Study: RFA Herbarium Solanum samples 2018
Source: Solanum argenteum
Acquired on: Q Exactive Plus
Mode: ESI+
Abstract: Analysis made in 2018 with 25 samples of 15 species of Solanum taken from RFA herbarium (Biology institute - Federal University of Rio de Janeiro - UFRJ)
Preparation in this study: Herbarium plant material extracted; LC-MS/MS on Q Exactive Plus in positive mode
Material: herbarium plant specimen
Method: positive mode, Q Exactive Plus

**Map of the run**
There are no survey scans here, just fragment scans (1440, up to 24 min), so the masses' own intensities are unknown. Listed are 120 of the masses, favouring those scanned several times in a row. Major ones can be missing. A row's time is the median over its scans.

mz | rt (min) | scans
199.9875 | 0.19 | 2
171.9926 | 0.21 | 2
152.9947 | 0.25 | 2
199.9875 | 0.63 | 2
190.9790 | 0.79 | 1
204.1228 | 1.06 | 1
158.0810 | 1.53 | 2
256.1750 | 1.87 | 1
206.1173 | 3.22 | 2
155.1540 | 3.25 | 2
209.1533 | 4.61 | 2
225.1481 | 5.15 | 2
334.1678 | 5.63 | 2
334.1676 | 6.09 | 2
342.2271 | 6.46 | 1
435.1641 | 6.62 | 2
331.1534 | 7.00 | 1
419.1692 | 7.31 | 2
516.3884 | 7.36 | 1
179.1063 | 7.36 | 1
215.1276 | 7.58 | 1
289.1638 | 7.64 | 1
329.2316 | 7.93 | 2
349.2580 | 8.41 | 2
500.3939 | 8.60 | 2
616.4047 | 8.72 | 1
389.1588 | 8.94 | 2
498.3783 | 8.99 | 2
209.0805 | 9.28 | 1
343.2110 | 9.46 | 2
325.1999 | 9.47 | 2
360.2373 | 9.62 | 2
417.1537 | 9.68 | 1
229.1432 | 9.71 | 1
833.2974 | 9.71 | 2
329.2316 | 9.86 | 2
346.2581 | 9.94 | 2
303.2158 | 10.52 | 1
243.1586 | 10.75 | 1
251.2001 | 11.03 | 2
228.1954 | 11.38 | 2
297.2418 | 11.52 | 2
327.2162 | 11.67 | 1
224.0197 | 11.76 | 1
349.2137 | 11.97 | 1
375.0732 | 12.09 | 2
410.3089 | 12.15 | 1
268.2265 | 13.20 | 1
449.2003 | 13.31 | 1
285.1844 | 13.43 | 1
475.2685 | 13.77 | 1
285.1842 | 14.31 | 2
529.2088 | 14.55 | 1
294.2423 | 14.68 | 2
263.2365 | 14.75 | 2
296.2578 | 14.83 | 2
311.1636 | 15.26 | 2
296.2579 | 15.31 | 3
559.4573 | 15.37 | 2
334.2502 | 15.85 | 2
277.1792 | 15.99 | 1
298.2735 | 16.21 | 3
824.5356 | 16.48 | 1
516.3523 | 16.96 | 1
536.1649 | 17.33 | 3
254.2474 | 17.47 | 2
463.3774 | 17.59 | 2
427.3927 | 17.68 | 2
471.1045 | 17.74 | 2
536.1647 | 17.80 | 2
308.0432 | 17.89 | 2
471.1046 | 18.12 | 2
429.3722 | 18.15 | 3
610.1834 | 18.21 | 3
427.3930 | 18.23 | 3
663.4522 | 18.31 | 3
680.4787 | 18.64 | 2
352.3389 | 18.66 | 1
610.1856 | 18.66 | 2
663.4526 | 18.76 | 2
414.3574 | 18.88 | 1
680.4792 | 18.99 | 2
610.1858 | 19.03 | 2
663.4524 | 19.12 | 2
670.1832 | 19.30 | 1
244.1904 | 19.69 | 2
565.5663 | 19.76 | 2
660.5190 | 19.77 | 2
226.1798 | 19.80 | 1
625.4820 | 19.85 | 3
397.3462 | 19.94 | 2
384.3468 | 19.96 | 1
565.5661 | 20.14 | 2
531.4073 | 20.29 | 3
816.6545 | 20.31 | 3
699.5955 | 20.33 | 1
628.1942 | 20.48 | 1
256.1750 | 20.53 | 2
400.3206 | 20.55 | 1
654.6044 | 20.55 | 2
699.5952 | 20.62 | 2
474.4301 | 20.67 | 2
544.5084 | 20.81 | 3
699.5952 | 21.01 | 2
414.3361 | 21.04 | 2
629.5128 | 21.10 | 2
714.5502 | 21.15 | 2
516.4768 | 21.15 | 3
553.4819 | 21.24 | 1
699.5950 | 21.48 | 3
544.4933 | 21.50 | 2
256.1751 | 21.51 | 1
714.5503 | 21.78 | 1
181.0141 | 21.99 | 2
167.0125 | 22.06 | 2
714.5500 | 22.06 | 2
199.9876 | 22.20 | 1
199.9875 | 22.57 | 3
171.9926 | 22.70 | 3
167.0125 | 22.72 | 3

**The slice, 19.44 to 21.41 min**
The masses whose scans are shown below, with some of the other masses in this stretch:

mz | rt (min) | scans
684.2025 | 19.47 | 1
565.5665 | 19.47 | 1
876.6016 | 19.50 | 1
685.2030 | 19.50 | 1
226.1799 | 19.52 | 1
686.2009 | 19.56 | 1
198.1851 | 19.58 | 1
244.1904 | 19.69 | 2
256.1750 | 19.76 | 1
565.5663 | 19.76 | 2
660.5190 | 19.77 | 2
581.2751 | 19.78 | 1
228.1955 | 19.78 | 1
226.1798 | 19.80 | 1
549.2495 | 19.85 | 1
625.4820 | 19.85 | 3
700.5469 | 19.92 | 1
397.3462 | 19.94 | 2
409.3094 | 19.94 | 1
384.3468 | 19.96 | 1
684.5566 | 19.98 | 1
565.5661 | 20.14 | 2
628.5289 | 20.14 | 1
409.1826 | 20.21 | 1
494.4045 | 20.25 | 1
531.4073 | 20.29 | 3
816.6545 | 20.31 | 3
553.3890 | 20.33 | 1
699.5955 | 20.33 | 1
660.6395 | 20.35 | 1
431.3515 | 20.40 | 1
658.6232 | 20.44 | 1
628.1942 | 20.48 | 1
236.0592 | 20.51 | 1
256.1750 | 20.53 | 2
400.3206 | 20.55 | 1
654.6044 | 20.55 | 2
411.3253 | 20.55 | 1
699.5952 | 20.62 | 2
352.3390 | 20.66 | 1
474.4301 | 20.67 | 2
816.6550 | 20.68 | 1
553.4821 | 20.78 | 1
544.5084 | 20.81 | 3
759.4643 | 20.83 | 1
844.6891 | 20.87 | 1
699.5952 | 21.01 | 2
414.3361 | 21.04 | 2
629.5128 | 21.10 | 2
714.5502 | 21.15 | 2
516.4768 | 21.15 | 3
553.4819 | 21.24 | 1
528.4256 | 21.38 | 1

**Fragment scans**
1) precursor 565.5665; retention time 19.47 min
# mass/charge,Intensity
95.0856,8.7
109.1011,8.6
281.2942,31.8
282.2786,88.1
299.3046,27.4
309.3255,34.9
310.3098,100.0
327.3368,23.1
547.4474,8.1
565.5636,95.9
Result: Likely N-[2-(hexadecanoylamino)ethyl]octadecanamide, CCCCCCCCCCCCCCCCCC(=O)NCCNC(=O)CCCCCCCCCCCCCCC or a close isomer (C36H72N2O2, [M+H]+).
Assigned peaks:
565.5636 C36H73N2O2+ (precursor)
327.3368 C20H43N2O+
310.3098 C20H40NO+
309.3255 C20H41N2+
299.3046 C18H39N2O+
282.2786 C18H36NO+
281.2942 C18H37N2+
109.1011 C8H13+
95.0856 C7H11+

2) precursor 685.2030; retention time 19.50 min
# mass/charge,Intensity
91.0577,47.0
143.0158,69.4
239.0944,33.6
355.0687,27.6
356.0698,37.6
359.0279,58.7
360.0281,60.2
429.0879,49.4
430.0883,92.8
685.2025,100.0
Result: Unassigned.

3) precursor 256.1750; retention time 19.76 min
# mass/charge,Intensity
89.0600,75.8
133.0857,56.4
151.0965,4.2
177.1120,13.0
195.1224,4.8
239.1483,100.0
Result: Likely pentaethylene glycol, OCCOCCOCCOCCOCCO or a close isomer (C10H22O6, [M+NH4]+).
Assigned peaks:
239.1483 C10H23O6+ (loss of NH3)
195.1224 C8H19O5+ (loss of C2H7NO)
177.1120 C8H17O4+
151.0965 C6H15O4+ (loss of C4H11NO2)
133.0857 C6H13O3+
89.0600 C4H9O2+
Candidates for C10H22O6 [M+NH4]+, with the chance of each:
pentaethylene glycol, OCCOCCOCCOCCOCCO: 45%
not listed: 55%

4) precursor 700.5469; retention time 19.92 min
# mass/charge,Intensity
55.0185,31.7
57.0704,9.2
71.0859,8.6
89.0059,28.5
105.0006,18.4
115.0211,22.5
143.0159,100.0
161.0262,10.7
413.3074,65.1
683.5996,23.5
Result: Low-mass fragments fit 71.0859 C5H11+.

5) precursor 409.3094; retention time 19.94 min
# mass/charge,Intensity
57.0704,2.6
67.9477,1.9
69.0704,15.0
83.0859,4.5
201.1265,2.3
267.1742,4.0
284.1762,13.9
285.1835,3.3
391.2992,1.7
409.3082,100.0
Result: Ion formula probably C28H41O2+.
Assigned peaks:
409.3082 C28H41O2+ (precursor)
391.2992 C28H39O+ (loss of H2O)
284.1762 C19H24O2+•
267.1742 C19H23O+ (loss of C9H18O)
201.1265 C14H17O+
83.0859 C6H11+
69.0704 C5H9+
57.0704 C4H9+

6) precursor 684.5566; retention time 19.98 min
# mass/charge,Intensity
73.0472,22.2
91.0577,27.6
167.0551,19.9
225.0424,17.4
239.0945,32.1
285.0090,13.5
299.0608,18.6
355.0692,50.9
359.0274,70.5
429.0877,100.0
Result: Reads as siloxane background ion.

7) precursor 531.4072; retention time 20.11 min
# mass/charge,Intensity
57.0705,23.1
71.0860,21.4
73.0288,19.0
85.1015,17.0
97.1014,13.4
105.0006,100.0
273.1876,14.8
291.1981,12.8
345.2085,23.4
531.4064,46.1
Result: Level 3: C30H58O5S | [M+H]+ | CCCCCCCCCCCCOC(=O)CCSCCC(=O)OCCCCCCC(O)CCCCC or isomer Chain isomers are possible.
Assigned peaks:
531.4064 C30H59O5S+ (precursor)
345.2085 C18H33O4S+ (loss of C12H26O)
291.1981 C15H31O3S+
273.1876 C15H29O2S+
105.0006 C3H5O2S+
97.1014 C7H13+
85.1015 C6H13+
73.0288 C3H5O2+
71.0860 C5H11+

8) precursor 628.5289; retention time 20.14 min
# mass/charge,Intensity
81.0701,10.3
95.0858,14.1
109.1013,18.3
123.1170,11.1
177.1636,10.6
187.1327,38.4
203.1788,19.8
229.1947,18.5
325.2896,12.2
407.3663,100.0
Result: Ion formula probably C40H70NO4+.
Assigned peaks:
407.3663 C30H47+
325.2896 C24H37+
229.1947 C17H25+
203.1788 C15H23+
187.1327 C10H19O3+
177.1636 C13H21+
123.1170 C9H15+
109.1013 C8H13+
95.0858 C7H11+
81.0701 C6H9+

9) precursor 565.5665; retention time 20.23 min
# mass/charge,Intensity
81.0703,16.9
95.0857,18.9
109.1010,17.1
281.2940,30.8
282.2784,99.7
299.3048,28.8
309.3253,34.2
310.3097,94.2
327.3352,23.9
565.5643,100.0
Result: [M+H]+ of C36H72N2O2; a weak lead is N-[2-(hexadecanoylamino)ethyl]octadecanamide, CCCCCCCCCCCCCCCCCC(=O)NCCNC(=O)CCCCCCCCCCCCCCC or something close to it.
Assigned peaks:
565.5643 C36H73N2O2+ (precursor)
310.3097 C20H40NO+
309.3253 C20H41N2+
299.3048 C18H39N2O+
282.2784 C18H36NO+
281.2940 C18H37N2+
109.1010 C8H13+
95.0857 C7H11+
81.0703 C6H9+

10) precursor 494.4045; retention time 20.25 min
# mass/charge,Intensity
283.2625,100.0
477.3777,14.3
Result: Ion formula C26H56NO7+; adduct and structure open. This scan alone may not settle the call. Some main peaks are unassigned, so the spectrum may be mixed.

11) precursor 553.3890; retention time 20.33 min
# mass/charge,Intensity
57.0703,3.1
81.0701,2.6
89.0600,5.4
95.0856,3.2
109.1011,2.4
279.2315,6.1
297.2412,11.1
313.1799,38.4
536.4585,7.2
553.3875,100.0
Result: This mass peaks at the same time as that of scan 7, and the two masses fit one molecule, C30H58O5S, as [M+H]+ there and [M+Na]+ here. From this scan alone: Ion formula probably C35H53O5+. This scan alone may not settle the call.
Assigned peaks:
553.3875 C35H53O5+ (precursor)
313.1799 C20H25O3+
297.2412 C18H33O3+
279.2315 C18H31O2+
109.1011 C8H13+
95.0856 C7H11+
81.0701 C6H9+
57.0703 C4H9+

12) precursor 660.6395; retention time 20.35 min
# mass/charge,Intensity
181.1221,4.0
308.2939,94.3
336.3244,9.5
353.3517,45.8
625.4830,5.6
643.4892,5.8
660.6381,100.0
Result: Likely formula C42H82N3O2 ([M]+, ion C42H82N3O2+).
Assigned peaks:
660.6381 C42H82N3O2+ (precursor)
353.3517 C22H45N2O+
308.2939 C20H38NO+
181.1221 C11H17O2+
Candidates, with the chance of each:
dimethyl-bis[2-[[(Z)-octadec-9-enoyl]amino]ethyl]azanium, CCCCCCCCC=CCCCCCCCC(=O)NCC[N+](C)(C)CCNC(=O)CCCCCCCC=CCCCCCCCC as [M]+: 24%
CCCCCCCCC=CCCCCCCCC(=O)NCCN(CC)CCNC(=O)CCCCCCCC=CCCCCCCCC as [M+H]+: 5%
not listed: 71%

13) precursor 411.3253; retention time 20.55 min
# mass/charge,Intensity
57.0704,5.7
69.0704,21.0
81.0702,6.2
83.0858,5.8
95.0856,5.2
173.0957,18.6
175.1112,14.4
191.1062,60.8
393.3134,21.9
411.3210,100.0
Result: Low-mass fragments fit 95.0856 C7H11+, 83.0858 C6H11+, 81.0702 C6H9+.

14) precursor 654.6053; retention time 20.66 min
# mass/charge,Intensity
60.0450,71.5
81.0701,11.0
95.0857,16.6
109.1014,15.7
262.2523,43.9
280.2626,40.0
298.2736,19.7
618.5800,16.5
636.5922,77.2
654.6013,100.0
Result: Low-mass fragments fit 109.1014 C8H13+, 95.0857 C7H11+, 81.0701 C6H9+.

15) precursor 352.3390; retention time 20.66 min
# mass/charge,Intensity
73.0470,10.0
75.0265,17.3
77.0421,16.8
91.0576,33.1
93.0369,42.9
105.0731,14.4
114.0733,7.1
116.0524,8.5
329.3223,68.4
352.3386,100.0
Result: Not annotated.

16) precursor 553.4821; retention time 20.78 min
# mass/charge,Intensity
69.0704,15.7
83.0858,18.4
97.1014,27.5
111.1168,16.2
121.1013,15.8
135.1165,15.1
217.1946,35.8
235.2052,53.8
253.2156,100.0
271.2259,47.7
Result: Ion formula probably C34H65O5+.
Assigned peaks:
271.2259 C16H31O3+
253.2156 C16H29O2+
235.2052 C16H27O+
217.1946 C16H25+
135.1165 C10H15+
121.1013 C9H13+
111.1168 C8H15+
97.1014 C7H13+
83.0858 C6H11+
69.0704 C5H9+

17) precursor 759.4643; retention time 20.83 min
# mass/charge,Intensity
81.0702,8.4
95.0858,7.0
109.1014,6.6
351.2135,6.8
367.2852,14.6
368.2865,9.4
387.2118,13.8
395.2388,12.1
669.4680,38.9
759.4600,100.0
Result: Low-mass fragments fit 109.1014 C8H13+, 95.0858 C7H11+, 81.0702 C6H9+.

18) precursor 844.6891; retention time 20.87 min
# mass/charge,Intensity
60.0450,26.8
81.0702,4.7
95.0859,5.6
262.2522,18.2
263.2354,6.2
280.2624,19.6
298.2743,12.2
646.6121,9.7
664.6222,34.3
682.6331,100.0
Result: Tentatively the lipid HexCer 42:1;O4 (C48H93NO10, [M+H]+).
Assigned peaks:
682.6331 C42H84NO5+ (loss of C6H10O5)
664.6222 C42H82NO4+ (loss of C6H12O6)
646.6121 C42H80NO3+ (loss of C6H14O7)
298.2743 C18H36NO2+
280.2624 C18H34NO+
262.2522 C18H32N+
95.0859 C7H11+
81.0702 C6H9+
60.0450 C2H6NO+

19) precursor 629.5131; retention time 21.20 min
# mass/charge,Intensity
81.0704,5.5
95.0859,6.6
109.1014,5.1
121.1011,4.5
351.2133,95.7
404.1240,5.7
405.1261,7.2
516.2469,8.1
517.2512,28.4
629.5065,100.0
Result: Low-mass fragments fit 109.1014 C8H13+, 95.0859 C7H11+.

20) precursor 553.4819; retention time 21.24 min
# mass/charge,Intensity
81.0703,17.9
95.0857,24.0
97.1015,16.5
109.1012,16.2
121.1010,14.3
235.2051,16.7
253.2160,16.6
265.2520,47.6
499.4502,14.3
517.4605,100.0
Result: Likely formula C34H64O5 ([M+H]+, ion C34H65O5+).
Assigned peaks:
517.4605 C34H61O3+ (loss of 2 H2O)
499.4502 C34H59O2+ (loss of 3 H2O)
265.2520 C18H33O+
253.2160 C16H29O2+
235.2051 C16H27O+
121.1010 C9H13+
109.1012 C8H13+
97.1015 C7H13+
95.0857 C7H11+
81.0703 C6H9+
Candidates for C34H64O5 [M+H]+, with the chance of each:
CCCCCCCCC=CCCCCCCCC(=O)OCCCCCCC(O)CCCCCCCCC(=O)O (in silico): 6%
CCCCCCCCC=CCCCCCCCC(=O)OCCCCCCCC(O)CCCCCCCC(=O)O (in silico): 5%
not listed: 89%

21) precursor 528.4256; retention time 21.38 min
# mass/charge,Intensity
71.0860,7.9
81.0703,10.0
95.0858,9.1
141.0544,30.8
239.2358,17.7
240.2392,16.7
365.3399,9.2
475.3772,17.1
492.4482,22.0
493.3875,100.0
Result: Neutral losses: HCl to 492.4482. Low-mass fragments fit 141.0544 C7H9O3+, 95.0858 C7H11+.

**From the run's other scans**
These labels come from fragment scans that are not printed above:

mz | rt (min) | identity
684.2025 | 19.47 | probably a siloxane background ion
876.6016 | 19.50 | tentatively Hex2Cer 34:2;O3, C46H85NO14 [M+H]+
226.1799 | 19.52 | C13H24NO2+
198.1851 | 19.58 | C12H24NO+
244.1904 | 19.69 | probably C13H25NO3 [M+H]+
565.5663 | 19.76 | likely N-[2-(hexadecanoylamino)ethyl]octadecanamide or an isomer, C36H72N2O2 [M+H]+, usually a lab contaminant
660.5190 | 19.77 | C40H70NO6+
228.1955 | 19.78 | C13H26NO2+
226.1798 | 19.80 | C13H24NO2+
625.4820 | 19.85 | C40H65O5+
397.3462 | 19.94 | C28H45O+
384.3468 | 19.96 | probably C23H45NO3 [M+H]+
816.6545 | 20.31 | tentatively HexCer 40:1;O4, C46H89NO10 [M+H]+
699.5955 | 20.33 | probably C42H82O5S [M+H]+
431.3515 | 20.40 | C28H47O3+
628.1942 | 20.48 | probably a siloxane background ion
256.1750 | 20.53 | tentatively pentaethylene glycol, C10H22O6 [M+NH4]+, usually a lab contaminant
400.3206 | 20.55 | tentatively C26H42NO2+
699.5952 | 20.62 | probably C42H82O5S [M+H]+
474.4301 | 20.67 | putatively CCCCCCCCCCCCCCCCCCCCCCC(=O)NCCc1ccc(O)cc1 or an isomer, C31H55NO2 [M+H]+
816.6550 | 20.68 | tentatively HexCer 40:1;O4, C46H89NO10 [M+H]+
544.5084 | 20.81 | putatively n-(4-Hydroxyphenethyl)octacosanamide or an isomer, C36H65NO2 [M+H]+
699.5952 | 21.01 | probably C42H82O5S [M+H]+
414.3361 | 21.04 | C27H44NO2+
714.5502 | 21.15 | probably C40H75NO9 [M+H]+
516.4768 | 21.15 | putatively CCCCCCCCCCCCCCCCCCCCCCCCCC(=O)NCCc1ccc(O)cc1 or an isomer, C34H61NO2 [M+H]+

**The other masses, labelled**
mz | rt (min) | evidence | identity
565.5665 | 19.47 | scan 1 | likely N-[2-(hexadecanoylamino)ethyl]octadecanamide or an isomer, C36H72N2O2 [M+H]+, usually a lab contaminant
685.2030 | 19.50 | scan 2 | unknown
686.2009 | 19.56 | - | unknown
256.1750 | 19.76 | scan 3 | likely pentaethylene glycol or an isomer, C10H22O6 [M+NH4]+, usually a lab contaminant
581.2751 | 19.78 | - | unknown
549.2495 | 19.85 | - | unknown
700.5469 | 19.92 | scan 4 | unknown
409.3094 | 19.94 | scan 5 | tentatively C28H41O2+
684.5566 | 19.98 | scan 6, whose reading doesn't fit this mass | unknown
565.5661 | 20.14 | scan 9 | tentatively N-[2-(hexadecanoylamino)ethyl]octadecanamide or an isomer, C36H72N2O2 [M+H]+, usually a lab contaminant
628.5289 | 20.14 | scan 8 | tentatively C40H70NO4+
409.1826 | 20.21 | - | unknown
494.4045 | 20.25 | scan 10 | probably C26H56NO7+ (the spectrum may be mixed)
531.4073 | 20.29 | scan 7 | tentatively CCCCCCCCCCCCOC(=O)CCSCCC(=O)OCCCCCCC(O)CCCCC or an isomer, C30H58O5S [M+H]+, usually a lab contaminant
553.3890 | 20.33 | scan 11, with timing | tentatively C35H53O5+, though it may just be [M+Na]+ of the molecule that gives 531.4073 (tentatively CCCCCCCCCCCCOC(=O)CCSCCC(=O)OCCCCCCC(O)CCCCC or an isomer), usually a lab contaminant
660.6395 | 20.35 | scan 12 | probably C42H82N3O2 [M]+
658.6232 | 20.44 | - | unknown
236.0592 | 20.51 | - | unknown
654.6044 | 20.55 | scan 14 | unknown
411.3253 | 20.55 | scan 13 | unknown
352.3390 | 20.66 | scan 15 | unknown
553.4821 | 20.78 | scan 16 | tentatively C34H65O5+
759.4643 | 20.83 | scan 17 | unknown
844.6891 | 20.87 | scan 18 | tentatively HexCer 42:1;O4, C48H93NO10 [M+H]+
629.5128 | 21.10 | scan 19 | unknown
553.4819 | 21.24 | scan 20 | probably C34H64O5 [M+H]+
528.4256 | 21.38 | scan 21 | unknown